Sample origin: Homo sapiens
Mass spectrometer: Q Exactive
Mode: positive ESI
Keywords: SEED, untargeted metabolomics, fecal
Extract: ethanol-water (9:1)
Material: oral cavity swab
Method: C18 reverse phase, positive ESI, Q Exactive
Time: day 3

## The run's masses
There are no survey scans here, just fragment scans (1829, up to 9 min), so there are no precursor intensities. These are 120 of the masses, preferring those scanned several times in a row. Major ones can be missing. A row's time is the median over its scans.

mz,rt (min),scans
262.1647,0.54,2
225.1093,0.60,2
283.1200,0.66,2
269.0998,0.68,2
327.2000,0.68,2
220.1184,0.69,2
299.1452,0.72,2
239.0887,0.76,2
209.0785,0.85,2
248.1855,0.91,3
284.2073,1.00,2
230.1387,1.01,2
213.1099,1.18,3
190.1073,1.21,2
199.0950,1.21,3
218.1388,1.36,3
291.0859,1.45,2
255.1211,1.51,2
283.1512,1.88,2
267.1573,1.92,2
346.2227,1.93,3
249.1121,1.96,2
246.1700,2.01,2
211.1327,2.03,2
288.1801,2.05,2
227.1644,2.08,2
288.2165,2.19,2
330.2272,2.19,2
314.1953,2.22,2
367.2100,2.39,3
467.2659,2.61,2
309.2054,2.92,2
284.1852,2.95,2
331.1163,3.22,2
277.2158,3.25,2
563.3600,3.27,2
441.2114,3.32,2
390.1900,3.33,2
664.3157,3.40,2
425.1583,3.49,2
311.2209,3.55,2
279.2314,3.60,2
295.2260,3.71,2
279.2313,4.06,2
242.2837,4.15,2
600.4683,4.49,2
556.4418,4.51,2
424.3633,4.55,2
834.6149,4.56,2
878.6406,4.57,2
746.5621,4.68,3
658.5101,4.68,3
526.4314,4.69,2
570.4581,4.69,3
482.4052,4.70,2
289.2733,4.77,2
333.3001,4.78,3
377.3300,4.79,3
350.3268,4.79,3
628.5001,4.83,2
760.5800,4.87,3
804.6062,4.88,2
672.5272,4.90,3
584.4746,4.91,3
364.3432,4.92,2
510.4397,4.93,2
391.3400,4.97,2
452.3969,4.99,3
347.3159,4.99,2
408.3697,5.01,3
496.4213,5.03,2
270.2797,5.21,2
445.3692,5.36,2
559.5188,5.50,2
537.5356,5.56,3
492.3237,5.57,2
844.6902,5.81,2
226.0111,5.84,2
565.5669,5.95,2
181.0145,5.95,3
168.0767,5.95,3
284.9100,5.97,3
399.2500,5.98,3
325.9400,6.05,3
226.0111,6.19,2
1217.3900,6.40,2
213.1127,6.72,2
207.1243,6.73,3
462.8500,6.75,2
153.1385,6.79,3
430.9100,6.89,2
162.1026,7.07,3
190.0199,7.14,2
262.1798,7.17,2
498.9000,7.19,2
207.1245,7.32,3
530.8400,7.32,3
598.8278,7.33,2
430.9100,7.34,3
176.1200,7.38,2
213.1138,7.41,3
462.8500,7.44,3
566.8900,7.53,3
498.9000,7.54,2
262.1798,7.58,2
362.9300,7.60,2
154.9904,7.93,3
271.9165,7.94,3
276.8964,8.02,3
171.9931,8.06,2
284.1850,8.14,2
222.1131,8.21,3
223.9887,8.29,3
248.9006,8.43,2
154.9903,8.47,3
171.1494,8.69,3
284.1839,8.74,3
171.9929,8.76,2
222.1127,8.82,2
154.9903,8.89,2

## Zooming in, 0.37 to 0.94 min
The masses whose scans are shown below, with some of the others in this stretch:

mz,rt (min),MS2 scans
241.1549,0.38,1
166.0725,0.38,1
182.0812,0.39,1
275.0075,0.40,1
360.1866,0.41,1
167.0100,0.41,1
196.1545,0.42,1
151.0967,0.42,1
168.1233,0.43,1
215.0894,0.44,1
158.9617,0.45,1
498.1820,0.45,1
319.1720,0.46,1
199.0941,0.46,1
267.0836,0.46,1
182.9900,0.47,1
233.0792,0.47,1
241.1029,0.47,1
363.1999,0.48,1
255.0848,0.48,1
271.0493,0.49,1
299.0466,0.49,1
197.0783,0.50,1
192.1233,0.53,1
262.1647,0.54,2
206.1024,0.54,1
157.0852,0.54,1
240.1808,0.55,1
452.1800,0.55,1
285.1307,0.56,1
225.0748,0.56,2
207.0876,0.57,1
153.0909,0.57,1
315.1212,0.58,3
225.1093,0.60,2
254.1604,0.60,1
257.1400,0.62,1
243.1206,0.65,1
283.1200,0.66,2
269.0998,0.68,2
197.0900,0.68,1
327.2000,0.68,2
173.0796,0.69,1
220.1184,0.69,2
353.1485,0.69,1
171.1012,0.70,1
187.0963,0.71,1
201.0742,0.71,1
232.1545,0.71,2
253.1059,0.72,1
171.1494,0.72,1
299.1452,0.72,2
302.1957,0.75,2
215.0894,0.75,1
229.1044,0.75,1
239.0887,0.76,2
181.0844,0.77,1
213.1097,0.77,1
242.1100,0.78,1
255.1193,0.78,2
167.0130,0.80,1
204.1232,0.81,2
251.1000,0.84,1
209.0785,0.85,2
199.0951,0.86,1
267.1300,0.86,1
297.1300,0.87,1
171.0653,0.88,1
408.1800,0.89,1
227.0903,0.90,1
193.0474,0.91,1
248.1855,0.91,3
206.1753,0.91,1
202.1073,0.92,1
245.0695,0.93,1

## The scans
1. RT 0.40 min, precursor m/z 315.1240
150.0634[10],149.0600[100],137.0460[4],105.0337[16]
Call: [M+H]+ of C18H18O5, probably Diethylene glycol dibenzoate, O=C(OCCOCCOC(=O)c1ccccc1)c1ccccc1. (p = 0.84).
Peaks:
105.0337: C7H5O+ benzoyl
149.0600: C9H9O2+ (piece *CCOC(=O)c1ccccc1)
Chance of each structure for C18H18O5 [M+H]+:
0.84 Diethylene glycol dibenzoate, O=C(OCCOCCOC(=O)c1ccccc1)c1ccccc1
0.16 not listed

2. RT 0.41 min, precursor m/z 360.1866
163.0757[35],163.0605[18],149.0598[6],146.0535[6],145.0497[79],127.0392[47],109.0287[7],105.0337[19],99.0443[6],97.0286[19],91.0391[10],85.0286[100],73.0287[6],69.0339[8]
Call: Ion C13H30NO10+, likely [M+NH4]+ of C13H26O10; structure open. A better scan would help confirm this. (p = 0.75).
Peaks:
69.0339: C4H5O+
73.0287: C3H5O2+
85.0286: C4H5O2+
91.0391: C3H7O3+
97.0286: C5H5O2+
99.0443: C5H7O2+
105.0337: C7H5O+
109.0287: C6H5O2+
127.0392: C6H7O3+
145.0497: C6H9O4+
149.0598: C9H9O2+
163.0605: C6H11O5+
163.0757: C10H11O2+

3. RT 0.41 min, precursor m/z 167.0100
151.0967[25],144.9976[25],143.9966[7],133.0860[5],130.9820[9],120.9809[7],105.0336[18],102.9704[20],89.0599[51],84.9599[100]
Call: Likely inorganic or metal-containing ion. (p = 0.80)

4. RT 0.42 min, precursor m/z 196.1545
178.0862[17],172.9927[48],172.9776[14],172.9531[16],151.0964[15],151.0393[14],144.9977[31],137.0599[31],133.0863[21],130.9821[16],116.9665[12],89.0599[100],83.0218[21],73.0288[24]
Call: Best ion formula, uncertain: C8H22NO4+.

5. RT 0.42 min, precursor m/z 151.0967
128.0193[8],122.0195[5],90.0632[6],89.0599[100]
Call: Ion C6H15O4+, likely [M+H]+ of C6H14O4; structure open. A better scan would help confirm this. (p = 0.87).
Peaks:
89.0599: C4H9O2+ (loss of C2H6O2)
Chance of each structure for C6H14O4 [M+H]+:
0.29 Triethylene glycol, OCCOCCOCCO
0.03 1,2-bis(methoxymethoxy)ethane, COCOCCOCOC
0.68 not listed

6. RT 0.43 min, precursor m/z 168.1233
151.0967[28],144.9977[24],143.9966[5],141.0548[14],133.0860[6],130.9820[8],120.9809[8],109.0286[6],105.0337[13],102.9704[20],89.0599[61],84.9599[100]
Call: Appears at about the same time as scan 5, and the two masses fit one molecule, C6H14O4, as [M+H]+ there and [M+NH4]+ here. The ion is then C6H18NO4+.

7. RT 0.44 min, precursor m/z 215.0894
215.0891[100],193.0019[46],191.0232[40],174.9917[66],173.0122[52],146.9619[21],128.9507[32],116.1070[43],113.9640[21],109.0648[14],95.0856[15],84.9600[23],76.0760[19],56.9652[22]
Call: Low-mass fragments fit 76.0760 C3H10NO+. No confident formula. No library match.

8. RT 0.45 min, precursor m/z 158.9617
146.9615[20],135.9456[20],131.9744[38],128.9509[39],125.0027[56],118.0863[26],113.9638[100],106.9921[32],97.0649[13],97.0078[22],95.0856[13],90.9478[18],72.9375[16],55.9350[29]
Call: Likely salt cluster ion. (p = 0.80)

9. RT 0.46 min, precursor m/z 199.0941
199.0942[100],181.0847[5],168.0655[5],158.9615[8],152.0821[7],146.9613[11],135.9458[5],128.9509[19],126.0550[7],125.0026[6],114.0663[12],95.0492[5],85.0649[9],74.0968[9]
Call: Best ion formula, uncertain: C8H16NaO4+. A better scan would help confirm this.

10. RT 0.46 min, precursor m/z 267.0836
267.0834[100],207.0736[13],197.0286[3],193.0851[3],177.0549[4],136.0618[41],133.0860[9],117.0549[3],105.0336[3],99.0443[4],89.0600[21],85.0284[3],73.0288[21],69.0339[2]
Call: Best ion formula, uncertain: C11H16NaO6+. (p = 0.65).
Peaks:
69.0339: C4H5O+ (loss of C7H11NaO5)
73.0288: C3H5O2+ (loss of C8H11NaO4)
85.0284: C4H5O2+ (loss of C7H11NaO4)
89.0600: C4H9O2+ (loss of C7H7NaO4)
99.0443: C5H7O2+ (loss of C6H9NaO4)
105.0336: C7H5O+
117.0549: C5H9O3+ (loss of C6H7NaO3)
133.0860: C6H13O3+ (loss of C5H3NaO3)
177.0549: C10H9O3+
193.0851: C11H13O3+
267.0834: C11H16NaO6+ (precursor)

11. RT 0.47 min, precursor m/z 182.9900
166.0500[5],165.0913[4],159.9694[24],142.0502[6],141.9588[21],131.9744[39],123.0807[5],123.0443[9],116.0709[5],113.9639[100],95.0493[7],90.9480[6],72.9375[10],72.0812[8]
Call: Likely inorganic or metal-containing ion. (p = 0.80)

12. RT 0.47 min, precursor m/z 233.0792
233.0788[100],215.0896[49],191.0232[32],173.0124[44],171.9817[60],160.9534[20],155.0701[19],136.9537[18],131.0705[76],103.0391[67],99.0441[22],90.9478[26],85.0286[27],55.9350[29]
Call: Low-mass fragments fit 103.0391 C4H7O3+, 85.0286 C4H5O2+. No confident formula. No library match.

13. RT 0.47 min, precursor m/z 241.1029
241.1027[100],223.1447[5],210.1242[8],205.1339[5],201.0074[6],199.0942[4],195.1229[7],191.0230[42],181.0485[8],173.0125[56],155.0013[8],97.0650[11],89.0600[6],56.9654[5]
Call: No confident formula. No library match.

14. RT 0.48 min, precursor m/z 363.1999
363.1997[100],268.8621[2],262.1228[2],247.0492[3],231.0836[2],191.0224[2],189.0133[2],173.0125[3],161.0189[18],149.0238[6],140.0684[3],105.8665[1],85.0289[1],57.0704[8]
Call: [M+Na]+ of C16H28N4O4; a weak lead is prolylprolyllysine, NCCCCC(NC(=O)C1CCCN1C(=O)C1CCCN1)C(=O)O or something close to it. (p = 0.51). Class: Polypeptides. Another ion of the same compound would help confirm this.
Peaks:
57.0704: C4H9+
85.0289: C4H5O2+
140.0684: C5H11NNaO2+
149.0238: C8H5O3+
161.0189: C5H4N3NaO2+•
363.1997: C16H28N4NaO4+ (precursor)

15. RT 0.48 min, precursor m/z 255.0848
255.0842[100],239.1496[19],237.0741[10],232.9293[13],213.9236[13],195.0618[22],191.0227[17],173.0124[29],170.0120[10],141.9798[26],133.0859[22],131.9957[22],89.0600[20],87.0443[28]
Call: Neutral losses: H2O to 237.0741. Low-mass fragments fit 89.0600 C4H9O2+, 87.0443 C4H7O2+. Possible markers: 89.0600 (polyethylene glycol unit). No confident formula. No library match.

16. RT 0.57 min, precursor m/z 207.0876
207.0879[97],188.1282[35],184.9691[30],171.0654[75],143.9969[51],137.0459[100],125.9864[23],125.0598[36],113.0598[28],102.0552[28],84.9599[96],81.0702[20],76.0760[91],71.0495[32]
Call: Best ion formula, uncertain: C9H11N4O2+. A better scan would help confirm this.

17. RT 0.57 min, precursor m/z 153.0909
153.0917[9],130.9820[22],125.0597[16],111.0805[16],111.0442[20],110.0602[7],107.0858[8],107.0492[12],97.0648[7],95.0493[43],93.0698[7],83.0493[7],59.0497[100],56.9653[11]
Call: Composition C9H13O2+; not identified further. A better scan would help confirm this. (p = 0.96).
Peaks:
59.0497: C3H7O+ (loss of C6H6O)
83.0493: C5H7O+ (loss of C4H6O)
93.0698: C7H9+ (loss of C2H4O2)
95.0493: C6H7O+ (loss of C3H6O)
97.0648: C6H9O+ (loss of C3H4O)
107.0492: C7H7O+ (loss of C2H6O)
107.0858: C8H11+ (loss of CH2O2)
111.0442: C6H7O2+ (loss of C3H6)
111.0805: C7H11O+ (loss of C2H2O)
125.0597: C7H9O2+ (loss of C2H4)
153.0917: C9H13O2+ (precursor)

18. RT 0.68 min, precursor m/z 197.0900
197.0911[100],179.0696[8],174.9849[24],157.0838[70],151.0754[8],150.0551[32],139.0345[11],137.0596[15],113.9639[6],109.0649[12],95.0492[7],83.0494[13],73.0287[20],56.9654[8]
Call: Ion C7H14N2NaO3+, likely [M+Na]+ of C7H14N2O3; structure open. Another ion of the same compound would help confirm this. (p = 0.78).
Peaks:
73.0287: C3H5O2+ (loss of C4H9N2NaO)
83.0494: C5H7O+ (loss of C2H7N2NaO2)
95.0492: C6H7O+
109.0649: C7H9O+
157.0838: C6H14NaO3+ (loss of CN2)
197.0911: C7H14N2NaO3+ (precursor)

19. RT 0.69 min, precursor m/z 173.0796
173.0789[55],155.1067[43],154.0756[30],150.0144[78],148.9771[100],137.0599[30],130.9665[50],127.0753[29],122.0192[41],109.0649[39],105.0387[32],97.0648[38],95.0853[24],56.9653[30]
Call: Neutral losses: CH2O2 to 127.0753. Low-mass fragments fit 95.0853 C7H11+. No confident formula. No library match.

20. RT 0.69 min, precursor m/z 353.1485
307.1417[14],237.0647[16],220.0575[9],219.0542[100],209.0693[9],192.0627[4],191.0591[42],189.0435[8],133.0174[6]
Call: Neutral losses: CH2O2 to 307.1417. Tentative formulas, best first: C12H25N4O6S+, score 0.10. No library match.

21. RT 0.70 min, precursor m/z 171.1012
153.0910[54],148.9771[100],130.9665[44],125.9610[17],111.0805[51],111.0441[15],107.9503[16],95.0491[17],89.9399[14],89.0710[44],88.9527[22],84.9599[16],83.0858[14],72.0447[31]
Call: Ion C9H15O3+, likely [M+H]+ of C9H14O3; structure open. Some main peaks are unassigned, so the spectrum may be mixed.

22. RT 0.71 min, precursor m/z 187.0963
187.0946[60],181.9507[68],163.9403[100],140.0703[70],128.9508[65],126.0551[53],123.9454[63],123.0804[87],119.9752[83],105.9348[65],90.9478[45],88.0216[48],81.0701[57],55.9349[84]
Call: Neutral losses: CH2O2 + H2O to 123.0804. Low-mass fragments fit 81.0701 C6H9+. No confident formula. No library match.

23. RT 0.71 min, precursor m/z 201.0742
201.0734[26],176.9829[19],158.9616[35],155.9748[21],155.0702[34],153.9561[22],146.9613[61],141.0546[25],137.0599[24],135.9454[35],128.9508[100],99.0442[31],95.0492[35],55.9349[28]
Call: Best ion formula, uncertain: C9H13O5+. A better scan would help confirm this. Some main peaks are unassigned, so the spectrum may be mixed.

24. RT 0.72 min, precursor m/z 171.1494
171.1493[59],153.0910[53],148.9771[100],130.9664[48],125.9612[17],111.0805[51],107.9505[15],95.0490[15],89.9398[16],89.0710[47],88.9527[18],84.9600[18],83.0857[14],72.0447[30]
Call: Best ion formula, uncertain: C9H19N2O+. Some main peaks are unassigned, so the spectrum may be mixed.

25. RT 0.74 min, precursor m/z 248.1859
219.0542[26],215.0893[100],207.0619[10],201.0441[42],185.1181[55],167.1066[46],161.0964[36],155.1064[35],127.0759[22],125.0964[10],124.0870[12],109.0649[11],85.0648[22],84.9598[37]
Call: Ion C12H26NO4+, likely [M+NH4]+ of C12H22O4; structure open.

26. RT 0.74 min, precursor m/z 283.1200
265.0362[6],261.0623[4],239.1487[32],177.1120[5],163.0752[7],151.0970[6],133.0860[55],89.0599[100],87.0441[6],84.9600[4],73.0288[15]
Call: Low-mass fragments fit 89.0599 C4H9O2+, 87.0441 C4H7O2+, 73.0288 C3H5O2+. Possible markers: 89.0599 (polyethylene glycol unit). Tentative formulas, best first: C11H23O6S+, score 0.41. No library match.

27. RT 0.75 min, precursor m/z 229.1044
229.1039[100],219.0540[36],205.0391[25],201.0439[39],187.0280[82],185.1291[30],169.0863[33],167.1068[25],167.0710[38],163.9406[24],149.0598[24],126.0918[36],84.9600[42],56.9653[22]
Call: Composition C9H18NaO5+; not identified further. A better scan would help confirm this. Some main peaks are unassigned, so the spectrum may be mixed.

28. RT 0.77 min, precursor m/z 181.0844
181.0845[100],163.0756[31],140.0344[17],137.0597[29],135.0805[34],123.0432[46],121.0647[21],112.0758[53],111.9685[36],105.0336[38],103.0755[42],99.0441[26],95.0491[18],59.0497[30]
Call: Best ion formula, uncertain: C8H14NaO3+. The call may need more than this one scan.

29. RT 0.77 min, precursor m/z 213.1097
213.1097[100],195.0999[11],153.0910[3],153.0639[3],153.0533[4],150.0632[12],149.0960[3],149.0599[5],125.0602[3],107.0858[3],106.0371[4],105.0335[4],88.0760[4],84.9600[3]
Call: Best ion formula, uncertain: C9H18NaO4+. The call may need more than this one scan.

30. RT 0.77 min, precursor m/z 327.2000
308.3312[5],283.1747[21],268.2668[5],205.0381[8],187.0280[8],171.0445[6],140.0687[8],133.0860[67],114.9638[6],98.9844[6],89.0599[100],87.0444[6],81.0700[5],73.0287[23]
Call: Tentatively heptaethylene glycol, OCCOCCOCCOCCOCCOCCOCCO (C14H30O8, [M+H]+). (p = 0.57). Class: Organooxygen compounds.
Peaks:
73.0287: C3H5O2+
81.0700: C6H9+
87.0444: C4H7O2+
89.0599: C4H9O2+
133.0860: C6H13O3+ (loss of C8H18O5)
283.1747: C12H27O7+ (loss of C2H4O)
Chance of each structure for C14H30O8 [M+H]+:
0.57 heptaethylene glycol, OCCOCCOCCOCCOCCOCCOCCO
0.43 not listed

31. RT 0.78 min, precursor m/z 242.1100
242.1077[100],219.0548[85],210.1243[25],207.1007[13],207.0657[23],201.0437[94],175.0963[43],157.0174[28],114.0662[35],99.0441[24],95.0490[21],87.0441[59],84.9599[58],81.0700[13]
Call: Low-mass fragments fit 87.0441 C4H7O2+. No confident formula. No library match.

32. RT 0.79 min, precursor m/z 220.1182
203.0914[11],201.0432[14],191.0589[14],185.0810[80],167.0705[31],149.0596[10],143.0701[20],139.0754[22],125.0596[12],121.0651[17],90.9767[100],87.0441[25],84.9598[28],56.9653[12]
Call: Ion C9H18NO5+, likely [M+NH4]+ of C9H14O5; structure open. (p = 0.96).
Peaks:
87.0441: C4H7O2+ (loss of C5H11NO3)
121.0651: C8H9O+
125.0596: C7H9O2+
139.0754: C8H11O2+
143.0701: C7H11O3+ (loss of C2H7NO2)
149.0596: C9H9O2+
167.0705: C9H11O3+ (loss of 2 H2O + NH3)
185.0810: C9H13O4+ (loss of H2O + NH3)
203.0914: C9H15O5+ (loss of NH3)

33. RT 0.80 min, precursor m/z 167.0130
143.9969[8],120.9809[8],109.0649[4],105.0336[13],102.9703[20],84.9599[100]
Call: Likely inorganic or metal-containing ion. (p = 0.80)

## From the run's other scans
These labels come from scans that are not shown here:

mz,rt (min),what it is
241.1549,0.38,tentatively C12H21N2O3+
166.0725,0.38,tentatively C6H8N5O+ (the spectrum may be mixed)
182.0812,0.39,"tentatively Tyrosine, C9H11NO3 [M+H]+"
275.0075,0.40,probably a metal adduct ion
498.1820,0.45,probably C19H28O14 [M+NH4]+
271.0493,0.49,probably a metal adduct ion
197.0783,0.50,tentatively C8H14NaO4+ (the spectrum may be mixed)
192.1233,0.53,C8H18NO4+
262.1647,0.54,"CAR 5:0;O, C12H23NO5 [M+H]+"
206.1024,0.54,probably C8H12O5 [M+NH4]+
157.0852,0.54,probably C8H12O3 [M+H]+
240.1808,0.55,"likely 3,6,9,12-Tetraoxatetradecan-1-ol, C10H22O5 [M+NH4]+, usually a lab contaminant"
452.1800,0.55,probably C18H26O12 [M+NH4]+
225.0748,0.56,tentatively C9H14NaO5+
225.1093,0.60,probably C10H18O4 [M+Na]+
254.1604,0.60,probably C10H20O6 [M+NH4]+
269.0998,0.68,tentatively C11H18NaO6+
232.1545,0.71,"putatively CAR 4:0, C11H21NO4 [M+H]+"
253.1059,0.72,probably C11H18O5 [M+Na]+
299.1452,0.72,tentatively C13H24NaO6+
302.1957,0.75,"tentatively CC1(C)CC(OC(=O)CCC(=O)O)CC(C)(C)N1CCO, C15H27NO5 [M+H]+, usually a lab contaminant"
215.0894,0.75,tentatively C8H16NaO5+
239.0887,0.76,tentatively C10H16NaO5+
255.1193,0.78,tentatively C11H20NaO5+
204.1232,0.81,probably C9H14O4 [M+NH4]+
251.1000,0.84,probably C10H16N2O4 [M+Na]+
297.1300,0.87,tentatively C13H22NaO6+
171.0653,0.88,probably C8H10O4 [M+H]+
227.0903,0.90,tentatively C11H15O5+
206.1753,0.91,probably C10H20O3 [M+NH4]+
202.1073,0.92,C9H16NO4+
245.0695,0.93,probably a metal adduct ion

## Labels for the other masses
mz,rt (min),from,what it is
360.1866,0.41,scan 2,probably C13H26O10 [M+NH4]+
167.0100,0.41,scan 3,probably an inorganic or metal-containing ion
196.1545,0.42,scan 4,tentatively C8H22NO4+
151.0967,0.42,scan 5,probably C6H14O4 [M+H]+
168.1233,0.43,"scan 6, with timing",probably [M+NH4]+ of the molecule that gives 151.0967 (C6H14O4)
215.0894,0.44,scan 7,unlabelled
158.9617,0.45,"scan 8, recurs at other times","probably a salt cluster ion (perhaps background, or a peak's tail)"
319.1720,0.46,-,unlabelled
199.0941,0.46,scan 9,tentatively C8H16NaO4+
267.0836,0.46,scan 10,tentatively C11H16NaO6+
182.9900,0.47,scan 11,probably an inorganic or metal-containing ion
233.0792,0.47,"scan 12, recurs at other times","unlabelled (perhaps background, or a peak's tail)"
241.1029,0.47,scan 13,unlabelled
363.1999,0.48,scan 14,"tentatively prolylprolyllysine or an isomer, C16H28N4O4 [M+Na]+"
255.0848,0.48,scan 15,unlabelled
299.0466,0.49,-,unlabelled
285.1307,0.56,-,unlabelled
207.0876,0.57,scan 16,tentatively C9H11N4O2+
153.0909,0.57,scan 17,probably C9H13O2+
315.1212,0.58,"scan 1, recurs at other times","likely Diethylene glycol dibenzoate, C18H18O5 [M+H]+, usually a lab contaminant (perhaps background, or a peak's tail)"
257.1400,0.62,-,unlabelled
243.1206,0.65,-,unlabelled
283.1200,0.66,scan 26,unlabelled
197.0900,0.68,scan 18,probably C7H14N2O3 [M+Na]+
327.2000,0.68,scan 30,"tentatively heptaethylene glycol, C14H30O8 [M+H]+, usually a lab contaminant"
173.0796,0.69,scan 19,unlabelled
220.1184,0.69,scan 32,probably C9H14O5 [M+NH4]+
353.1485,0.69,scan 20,unlabelled
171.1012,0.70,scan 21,probably C9H14O3 [M+H]+ (the spectrum may be mixed)
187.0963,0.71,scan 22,unlabelled
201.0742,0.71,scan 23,tentatively C9H13O5+ (the spectrum may be mixed)
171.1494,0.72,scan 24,tentatively C9H19N2O+ (the spectrum may be mixed)
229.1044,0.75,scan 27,probably C9H18NaO5+ (the spectrum may be mixed)
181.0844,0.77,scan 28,tentatively C8H14NaO3+
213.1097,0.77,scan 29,tentatively C9H18NaO4+
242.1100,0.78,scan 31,unlabelled
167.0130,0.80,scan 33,probably an inorganic or metal-containing ion
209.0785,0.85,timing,probably [M+Na]+ of the molecule that gives 204.1232 (C9H14O4)
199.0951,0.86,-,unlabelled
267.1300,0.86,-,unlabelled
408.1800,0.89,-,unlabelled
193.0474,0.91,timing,probably [M+Na]+ of the molecule that gives 171.0653 (C8H10O4)
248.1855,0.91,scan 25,probably C12H22O4 [M+NH4]+

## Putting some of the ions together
- At 0.42 min, 2 masses probably come from one molecule, C6H14O4: 151.0967 [M+H]+ and 168.1233 [M+NH4]+.
- At 0.81 min, 2 masses probably come from one molecule, C9H14O4: 204.1232 [M+NH4]+ and 209.0785 [M+Na]+.
- At 0.88 min, 2 masses probably come from one molecule, C8H10O4: 171.0653 [M+H]+ and 193.0474 [M+Na]+.